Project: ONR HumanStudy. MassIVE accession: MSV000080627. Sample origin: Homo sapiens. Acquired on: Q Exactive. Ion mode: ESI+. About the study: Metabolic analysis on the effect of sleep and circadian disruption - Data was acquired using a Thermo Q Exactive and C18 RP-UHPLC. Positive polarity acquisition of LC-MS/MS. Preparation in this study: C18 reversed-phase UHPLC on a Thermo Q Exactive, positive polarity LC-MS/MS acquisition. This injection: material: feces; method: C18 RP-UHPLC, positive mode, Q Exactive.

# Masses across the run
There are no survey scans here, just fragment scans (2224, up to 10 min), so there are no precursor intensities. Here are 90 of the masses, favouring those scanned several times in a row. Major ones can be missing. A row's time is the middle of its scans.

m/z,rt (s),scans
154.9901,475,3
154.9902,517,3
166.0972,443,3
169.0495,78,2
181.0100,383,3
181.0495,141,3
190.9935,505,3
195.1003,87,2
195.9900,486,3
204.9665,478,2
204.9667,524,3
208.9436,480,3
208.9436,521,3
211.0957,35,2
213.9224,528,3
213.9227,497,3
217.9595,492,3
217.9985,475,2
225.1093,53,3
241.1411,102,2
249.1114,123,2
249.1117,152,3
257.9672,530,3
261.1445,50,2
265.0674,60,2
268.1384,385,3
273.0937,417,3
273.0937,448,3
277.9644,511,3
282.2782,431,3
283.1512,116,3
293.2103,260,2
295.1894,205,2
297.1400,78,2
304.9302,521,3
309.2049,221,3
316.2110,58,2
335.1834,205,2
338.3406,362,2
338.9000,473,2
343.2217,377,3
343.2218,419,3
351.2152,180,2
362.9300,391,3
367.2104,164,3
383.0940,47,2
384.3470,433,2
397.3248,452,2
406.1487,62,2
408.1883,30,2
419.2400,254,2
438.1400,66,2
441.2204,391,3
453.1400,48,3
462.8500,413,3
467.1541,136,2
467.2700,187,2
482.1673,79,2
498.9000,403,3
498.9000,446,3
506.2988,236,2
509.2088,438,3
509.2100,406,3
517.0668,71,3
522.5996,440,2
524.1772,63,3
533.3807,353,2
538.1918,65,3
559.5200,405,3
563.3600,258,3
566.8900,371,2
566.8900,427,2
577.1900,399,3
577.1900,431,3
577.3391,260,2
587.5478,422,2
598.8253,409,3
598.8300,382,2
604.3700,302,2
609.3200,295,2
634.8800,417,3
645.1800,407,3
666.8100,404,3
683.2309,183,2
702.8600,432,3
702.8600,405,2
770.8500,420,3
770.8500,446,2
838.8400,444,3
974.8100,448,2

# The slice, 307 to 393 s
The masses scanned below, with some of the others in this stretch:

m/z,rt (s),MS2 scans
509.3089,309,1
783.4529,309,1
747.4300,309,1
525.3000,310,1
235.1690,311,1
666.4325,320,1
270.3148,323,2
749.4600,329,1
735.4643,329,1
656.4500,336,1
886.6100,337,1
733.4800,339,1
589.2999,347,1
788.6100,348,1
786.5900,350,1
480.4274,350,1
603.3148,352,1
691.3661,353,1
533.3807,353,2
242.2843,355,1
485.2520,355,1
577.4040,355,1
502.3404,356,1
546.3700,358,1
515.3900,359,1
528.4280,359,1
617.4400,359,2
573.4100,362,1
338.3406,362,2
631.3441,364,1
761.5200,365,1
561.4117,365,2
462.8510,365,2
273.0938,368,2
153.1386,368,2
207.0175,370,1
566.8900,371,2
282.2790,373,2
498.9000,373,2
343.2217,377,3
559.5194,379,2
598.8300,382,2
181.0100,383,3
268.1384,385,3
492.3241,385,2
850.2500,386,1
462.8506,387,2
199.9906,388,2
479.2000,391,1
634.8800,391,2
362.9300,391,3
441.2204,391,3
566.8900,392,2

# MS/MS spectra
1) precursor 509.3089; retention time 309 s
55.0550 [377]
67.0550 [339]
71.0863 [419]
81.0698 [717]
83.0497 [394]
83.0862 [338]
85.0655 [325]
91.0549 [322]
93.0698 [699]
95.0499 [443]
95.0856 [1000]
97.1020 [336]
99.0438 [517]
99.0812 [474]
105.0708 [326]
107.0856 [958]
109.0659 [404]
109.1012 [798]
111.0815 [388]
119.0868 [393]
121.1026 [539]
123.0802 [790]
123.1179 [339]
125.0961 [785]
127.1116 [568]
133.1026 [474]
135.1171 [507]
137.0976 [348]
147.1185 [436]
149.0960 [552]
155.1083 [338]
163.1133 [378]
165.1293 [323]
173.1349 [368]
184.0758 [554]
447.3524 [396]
Formula only (level 4): C30H38F2N4O, [M+H]+.
Annotated peaks: 184.0758 C12H10NO+ | 173.1349 C10H18FO+ | 149.0960 C10H13O+ | 147.1185 C8H16FO+ | 133.1026 C7H14FO+ | 127.1116 C8H15O+ | 125.0961 C8H13O+ | 123.1179 C9H15+ | 123.0802 C8H11O+ | 121.1026 C6H14FO+ | 119.0868 C6H12FO+ | 111.0815 C7H11O+ | 109.1012 C8H13+ | 109.0659 C7H9O+ | 99.0812 C6H11O+ | 97.1020 C7H13+ | 95.0856 C7H11+ | 95.0499 C6H7O+ | 85.0655 C5H9O+ | 83.0862 C6H11+ | 83.0497 C5H7O+ | 81.0698 C6H9+ | 71.0863 C5H11+ | 67.0550 C5H7+ | 55.0550 C4H7+

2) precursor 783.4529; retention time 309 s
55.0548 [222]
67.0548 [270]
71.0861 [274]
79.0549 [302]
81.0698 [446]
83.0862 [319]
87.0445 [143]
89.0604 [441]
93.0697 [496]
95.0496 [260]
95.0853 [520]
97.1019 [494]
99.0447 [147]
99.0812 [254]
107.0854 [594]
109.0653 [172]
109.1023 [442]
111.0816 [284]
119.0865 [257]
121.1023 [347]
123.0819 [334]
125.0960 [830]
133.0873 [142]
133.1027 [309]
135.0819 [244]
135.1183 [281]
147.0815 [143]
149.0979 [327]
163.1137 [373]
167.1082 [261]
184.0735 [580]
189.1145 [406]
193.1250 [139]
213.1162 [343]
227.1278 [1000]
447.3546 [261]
Fragments with one fitting formula: 121.1023 C9H13+, 119.0865 C9H11+, 111.0816 C7H11O+, 109.1023 C8H13+, 107.0854 C8H11+, 99.0812 C6H11O+, 99.0447 C5H7O2+, 97.1019 C7H13+, 95.0853 C7H11+, 93.0697 C7H9+, 89.0604 C4H9O2+, 87.0445 C4H7O2+, 83.0862 C6H11+, 81.0698 C6H9+, 79.0549 C6H7+, 71.0861 C5H11+, 67.0548 C5H7+, 55.0548 C4H7+. No formula scored well. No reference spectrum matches.

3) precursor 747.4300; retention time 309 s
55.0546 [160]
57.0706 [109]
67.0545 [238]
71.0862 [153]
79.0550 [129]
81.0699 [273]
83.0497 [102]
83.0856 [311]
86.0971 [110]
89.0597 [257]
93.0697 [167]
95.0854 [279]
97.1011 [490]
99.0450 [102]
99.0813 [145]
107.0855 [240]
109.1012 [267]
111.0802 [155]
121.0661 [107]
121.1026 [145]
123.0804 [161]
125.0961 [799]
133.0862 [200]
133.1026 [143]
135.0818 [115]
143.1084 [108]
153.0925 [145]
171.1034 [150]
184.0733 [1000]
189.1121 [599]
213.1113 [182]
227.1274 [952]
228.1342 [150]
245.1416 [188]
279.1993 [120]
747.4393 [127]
Fragments with one fitting formula: 109.1012 C8H13+, 107.0855 C8H11+, 99.0813 C6H11O+, 99.0450 C5H7O2+, 97.1011 C7H13+, 95.0854 C7H11+, 93.0697 C7H9+, 89.0597 C4H9O2+, 86.0971 C5H12N+, 83.0856 C6H11+, 81.0699 C6H9+, 79.0550 C6H7+, 71.0862 C5H11+, 67.0545 C5H7+, 57.0706 C4H9+, 55.0546 C4H7+. No formula scored well. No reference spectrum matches.

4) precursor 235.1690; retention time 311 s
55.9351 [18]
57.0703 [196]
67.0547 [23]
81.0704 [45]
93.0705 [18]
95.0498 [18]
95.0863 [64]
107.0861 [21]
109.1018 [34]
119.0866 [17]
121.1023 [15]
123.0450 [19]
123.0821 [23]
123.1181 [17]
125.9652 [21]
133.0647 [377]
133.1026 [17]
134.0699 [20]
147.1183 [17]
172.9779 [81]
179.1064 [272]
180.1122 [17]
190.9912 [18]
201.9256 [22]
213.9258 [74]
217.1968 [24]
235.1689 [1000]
Ion C15H23O2+, likely [M+H]+ of C15H22O2; structure open.
Chance of each structure for C15H22O2 [M+H]+: CCc1ccc(C(=O)OC(CC)C(C)C)cc1, p=20% | not listed, p=80%
Annotated peaks: 235.1689 C15H23O2+ precursor | 179.1064 C11H15O2+ (C4H8 lost) | 133.0647 C9H9O+ | 123.0450 C7H7O2+ | 121.1023 C9H13+ | 119.0866 C9H11+ | 109.1018 C8H13+ | 107.0861 C8H11+ | 95.0863 C7H11+ | 95.0498 C6H7O+ | 93.0705 C7H9+ | 81.0704 C6H9+ | 67.0547 C5H7+ | 57.0703 C4H9+

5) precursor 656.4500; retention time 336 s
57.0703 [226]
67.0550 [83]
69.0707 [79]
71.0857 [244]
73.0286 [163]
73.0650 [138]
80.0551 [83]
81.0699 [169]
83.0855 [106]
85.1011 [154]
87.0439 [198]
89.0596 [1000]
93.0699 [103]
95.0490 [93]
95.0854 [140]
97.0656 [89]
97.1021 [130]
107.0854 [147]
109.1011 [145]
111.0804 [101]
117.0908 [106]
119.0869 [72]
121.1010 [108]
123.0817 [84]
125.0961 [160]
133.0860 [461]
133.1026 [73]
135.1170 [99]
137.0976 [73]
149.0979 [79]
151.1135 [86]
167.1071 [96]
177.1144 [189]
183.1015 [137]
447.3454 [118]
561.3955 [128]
Fragments with one fitting formula: 135.1170 C10H15+, 121.1010 C9H13+, 109.1011 C8H13+, 107.0854 C8H11+, 97.1021 C7H13+, 97.0656 C6H9O+, 95.0854 C7H11+, 93.0699 C7H9+, 89.0596 C4H9O2+, 87.0439 C4H7O2+, 85.1011 C6H13+, 83.0855 C6H11+, 81.0699 C6H9+, 73.0286 C3H5O2+, 71.0857 C5H11+, 69.0707 C5H9+, 67.0550 C5H7+, 57.0703 C4H9+. No formula scored well. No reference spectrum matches.

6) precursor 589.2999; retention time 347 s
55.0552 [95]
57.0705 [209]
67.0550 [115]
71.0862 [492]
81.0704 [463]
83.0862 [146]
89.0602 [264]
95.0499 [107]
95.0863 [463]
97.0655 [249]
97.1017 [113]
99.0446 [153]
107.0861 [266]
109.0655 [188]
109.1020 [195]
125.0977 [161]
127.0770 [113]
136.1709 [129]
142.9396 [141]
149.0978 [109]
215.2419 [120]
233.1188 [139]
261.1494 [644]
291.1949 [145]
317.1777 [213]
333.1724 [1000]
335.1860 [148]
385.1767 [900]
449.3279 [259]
Fragments with one fitting formula: 109.1020 C8H13+, 109.0655 C7H9O+, 107.0861 C8H11+, 97.1017 C7H13+, 97.0655 C6H9O+, 95.0863 C7H11+, 95.0499 C6H7O+, 89.0602 C4H9O2+, 83.0862 C6H11+, 81.0704 C6H9+, 71.0862 C5H11+, 67.0550 C5H7+, 57.0705 C4H9+, 55.0552 C4H7+. No formula scored well. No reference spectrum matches.

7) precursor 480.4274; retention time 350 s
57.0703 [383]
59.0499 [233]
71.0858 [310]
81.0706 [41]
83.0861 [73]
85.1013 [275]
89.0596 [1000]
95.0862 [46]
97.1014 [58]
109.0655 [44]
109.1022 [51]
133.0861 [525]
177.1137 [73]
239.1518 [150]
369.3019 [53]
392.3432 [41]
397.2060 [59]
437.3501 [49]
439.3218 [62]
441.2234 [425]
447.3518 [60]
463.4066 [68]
Ion C26H58NO6+, likely [M+NH4]+ of C26H54O6; structure open. Class: Organooxygen compounds.
Chance of each structure for C26H54O6 [M+NH4]+: 2-[2-[2-[2-(2-hexadecoxyethoxy)ethoxy]ethoxy]ethoxy]ethanol, CCCCCCCCCCCCCCCCOCCOCCOCCOCCOCCO, p=48% | not listed, p=52%
Annotated peaks: 109.1022 C8H13+ | 109.0655 C7H9O+ | 97.1014 C7H13+ | 95.0862 C7H11+ | 85.1013 C6H13+ | 83.0861 C6H11+ | 81.0706 C6H9+ | 71.0858 C5H11+ | 59.0499 C3H7O+ | 57.0703 C4H9+

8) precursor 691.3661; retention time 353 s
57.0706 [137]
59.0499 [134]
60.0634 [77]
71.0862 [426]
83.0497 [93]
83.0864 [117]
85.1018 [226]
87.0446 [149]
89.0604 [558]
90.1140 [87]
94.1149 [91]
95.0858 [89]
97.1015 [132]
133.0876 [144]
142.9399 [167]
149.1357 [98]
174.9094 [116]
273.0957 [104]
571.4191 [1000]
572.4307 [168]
Fragments with one fitting formula: 97.1015 C7H13+, 95.0858 C7H11+, 89.0604 C4H9O2+, 87.0446 C4H7O2+, 85.1018 C6H13+, 83.0864 C6H11+, 71.0862 C5H11+, 59.0499 C3H7O+, 57.0706 C4H9+. No formula scored well. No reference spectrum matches.

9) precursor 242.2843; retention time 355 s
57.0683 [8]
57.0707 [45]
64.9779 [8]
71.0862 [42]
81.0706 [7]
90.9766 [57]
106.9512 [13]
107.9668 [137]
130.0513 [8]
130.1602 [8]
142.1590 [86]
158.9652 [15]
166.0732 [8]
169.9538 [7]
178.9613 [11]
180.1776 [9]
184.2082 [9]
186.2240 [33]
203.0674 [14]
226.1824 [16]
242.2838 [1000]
Ion formula C16H36N+; adduct and structure open.

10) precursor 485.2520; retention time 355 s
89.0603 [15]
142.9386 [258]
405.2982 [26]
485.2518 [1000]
Mass differences fit SO3 to 405.2982. Fragments with one fitting formula: 89.0603 C4H9O2+. No formula scored well. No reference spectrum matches.

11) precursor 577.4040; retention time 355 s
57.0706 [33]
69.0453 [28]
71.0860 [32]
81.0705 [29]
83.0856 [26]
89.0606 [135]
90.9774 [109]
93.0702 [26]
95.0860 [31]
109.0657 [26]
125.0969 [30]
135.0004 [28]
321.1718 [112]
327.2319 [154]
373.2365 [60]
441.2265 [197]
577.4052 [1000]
Ion C32H58NaO7+, likely [M+Na]+ of C32H58O7; structure open. This scan alone may not settle the call.
Annotated peaks: 577.4052 C32H58NaO7+ precursor | 373.2365 C21H34NaO4+ | 327.2319 C20H32NaO2+ | 125.0969 C8H13O+ | 109.0657 C7H9O+ | 95.0860 C7H11+ | 93.0702 C7H9+ | 83.0856 C6H11+ | 81.0705 C6H9+ | 71.0860 C5H11+ | 57.0706 C4H9+

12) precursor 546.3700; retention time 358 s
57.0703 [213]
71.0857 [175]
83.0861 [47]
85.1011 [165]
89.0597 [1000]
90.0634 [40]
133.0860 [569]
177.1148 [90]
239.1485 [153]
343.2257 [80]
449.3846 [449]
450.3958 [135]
Tentatively CCCCCCCCCCCCCCCOCCOCCOCCOCCOCCOS(=O)(=O)O or a related isomer (C25H52O9S, [M+NH4]+). Class: Organic sulfuric acids and derivatives.
Annotated peaks: 449.3846 C25H53O6+ (H3NO3S lost) | 239.1485 C10H23O6+ | 133.0860 C6H13O3+ | 89.0597 C4H9O2+ | 85.1011 C6H13+ | 83.0861 C6H11+ | 71.0857 C5H11+ | 57.0703 C4H9+

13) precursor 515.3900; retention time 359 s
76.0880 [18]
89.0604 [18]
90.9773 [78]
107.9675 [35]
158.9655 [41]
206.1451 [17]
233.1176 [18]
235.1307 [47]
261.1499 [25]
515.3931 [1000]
Fragments with one fitting formula: 89.0604 C4H9O2+, 76.0880 C2H10N3+. No formula scored well. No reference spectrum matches.

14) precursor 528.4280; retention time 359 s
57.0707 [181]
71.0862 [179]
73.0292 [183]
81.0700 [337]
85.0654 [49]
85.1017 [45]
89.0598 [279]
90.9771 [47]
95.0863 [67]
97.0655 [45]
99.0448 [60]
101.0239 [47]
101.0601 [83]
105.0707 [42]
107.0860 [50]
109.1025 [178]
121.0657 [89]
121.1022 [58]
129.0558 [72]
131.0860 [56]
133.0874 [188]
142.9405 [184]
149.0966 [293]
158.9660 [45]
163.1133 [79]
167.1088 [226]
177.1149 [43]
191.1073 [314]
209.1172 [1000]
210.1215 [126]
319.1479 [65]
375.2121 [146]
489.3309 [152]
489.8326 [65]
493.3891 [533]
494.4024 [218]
Ion C30H58NO6+, likely [M+NH4]+ of C30H54O6; structure open. This scan alone may not settle the call.
Annotated peaks: 493.3891 C30H53O5+ (H2O + NH3 lost) | 209.1172 C12H17O3+ | 191.1073 C12H15O2+ | 149.0966 C10H13O+ | 131.0860 C10H11+ | 129.0558 C6H9O3+ | 121.1022 C9H13+ | 121.0657 C8H9O+ | 107.0860 C8H11+ | 105.0707 C8H9+ | 101.0601 C5H9O2+ | 101.0239 C4H5O3+ | 99.0448 C5H7O2+ | 97.0655 C6H9O+ | 95.0863 C7H11+ | 85.1017 C6H13+ | 85.0654 C5H9O+ | 81.0700 C6H9+ | 73.0292 C3H5O2+ | 71.0862 C5H11+ | 57.0707 C4H9+

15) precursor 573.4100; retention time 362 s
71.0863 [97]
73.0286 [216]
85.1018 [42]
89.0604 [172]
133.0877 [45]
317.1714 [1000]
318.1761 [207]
Ion C33H58NaO6+, likely [M+Na]+ of C33H58O6; structure open.
Annotated peaks: 317.1714 C17H26NaO4+ | 85.1018 C6H13+ | 73.0286 C3H5O2+ | 71.0863 C5H11+

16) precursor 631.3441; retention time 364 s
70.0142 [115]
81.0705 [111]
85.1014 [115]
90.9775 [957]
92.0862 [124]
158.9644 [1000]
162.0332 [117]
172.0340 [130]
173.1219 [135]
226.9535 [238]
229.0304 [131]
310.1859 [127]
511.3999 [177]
Fragments with one fitting formula: 85.1014 C6H13+, 81.0705 C6H9+. No formula scored well. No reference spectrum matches.

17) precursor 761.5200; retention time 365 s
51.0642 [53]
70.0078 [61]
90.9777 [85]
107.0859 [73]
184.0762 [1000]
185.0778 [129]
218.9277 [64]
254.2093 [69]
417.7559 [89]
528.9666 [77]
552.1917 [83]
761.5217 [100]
Tentative composition C43H74N2O7P+.
Annotated peaks: 761.5217 C43H74N2O7P+ precursor | 184.0762 C12H10NO+ | 107.0859 C8H11+

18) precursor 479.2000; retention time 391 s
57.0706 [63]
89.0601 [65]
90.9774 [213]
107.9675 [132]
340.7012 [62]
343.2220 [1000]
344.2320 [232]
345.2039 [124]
Fragments with one fitting formula: 89.0601 C4H9O2+, 57.0706 C4H9+. No formula scored well. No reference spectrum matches.

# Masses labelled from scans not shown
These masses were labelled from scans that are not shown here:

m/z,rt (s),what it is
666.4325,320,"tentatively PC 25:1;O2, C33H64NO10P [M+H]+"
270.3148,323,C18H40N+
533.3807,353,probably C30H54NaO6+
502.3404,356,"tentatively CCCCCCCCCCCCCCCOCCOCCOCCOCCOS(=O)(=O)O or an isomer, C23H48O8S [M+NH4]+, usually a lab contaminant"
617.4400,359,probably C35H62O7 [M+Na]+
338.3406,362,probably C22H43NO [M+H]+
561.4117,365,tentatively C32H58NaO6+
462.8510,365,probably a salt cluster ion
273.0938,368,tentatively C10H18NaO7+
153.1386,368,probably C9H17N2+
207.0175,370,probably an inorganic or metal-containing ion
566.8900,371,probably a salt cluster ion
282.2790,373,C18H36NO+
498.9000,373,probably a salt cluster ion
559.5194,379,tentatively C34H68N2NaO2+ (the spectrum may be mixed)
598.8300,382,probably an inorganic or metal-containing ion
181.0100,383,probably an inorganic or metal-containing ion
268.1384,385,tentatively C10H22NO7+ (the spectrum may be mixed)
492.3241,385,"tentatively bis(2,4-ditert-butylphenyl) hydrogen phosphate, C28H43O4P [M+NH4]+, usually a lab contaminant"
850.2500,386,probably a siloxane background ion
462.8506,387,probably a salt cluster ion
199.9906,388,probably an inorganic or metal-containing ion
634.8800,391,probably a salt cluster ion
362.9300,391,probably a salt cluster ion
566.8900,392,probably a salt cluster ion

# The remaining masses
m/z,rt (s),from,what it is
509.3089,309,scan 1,probably C30H38F2N4O [M+H]+
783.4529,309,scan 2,unassigned
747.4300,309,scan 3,unassigned
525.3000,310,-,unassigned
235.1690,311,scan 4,probably C15H22O2 [M+H]+
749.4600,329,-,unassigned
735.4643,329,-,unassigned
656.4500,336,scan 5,unassigned
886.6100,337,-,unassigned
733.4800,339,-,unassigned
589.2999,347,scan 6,unassigned
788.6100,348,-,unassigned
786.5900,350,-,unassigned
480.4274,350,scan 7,probably C26H54O6 [M+NH4]+
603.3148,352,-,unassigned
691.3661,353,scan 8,unassigned
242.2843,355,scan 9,probably C16H36N+
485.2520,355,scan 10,unassigned
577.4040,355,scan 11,probably C32H58O7 [M+Na]+
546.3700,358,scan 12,"tentatively CCCCCCCCCCCCCCCOCCOCCOCCOCCOCCOS(=O)(=O)O or an isomer, C25H52O9S [M+NH4]+, usually a lab contaminant"
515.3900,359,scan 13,unassigned
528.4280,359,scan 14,probably C30H54O6 [M+NH4]+
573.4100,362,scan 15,probably C33H58O6 [M+Na]+
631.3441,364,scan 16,unassigned
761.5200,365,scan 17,tentatively C43H74N2O7P+
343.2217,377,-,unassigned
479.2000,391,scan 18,unassigned
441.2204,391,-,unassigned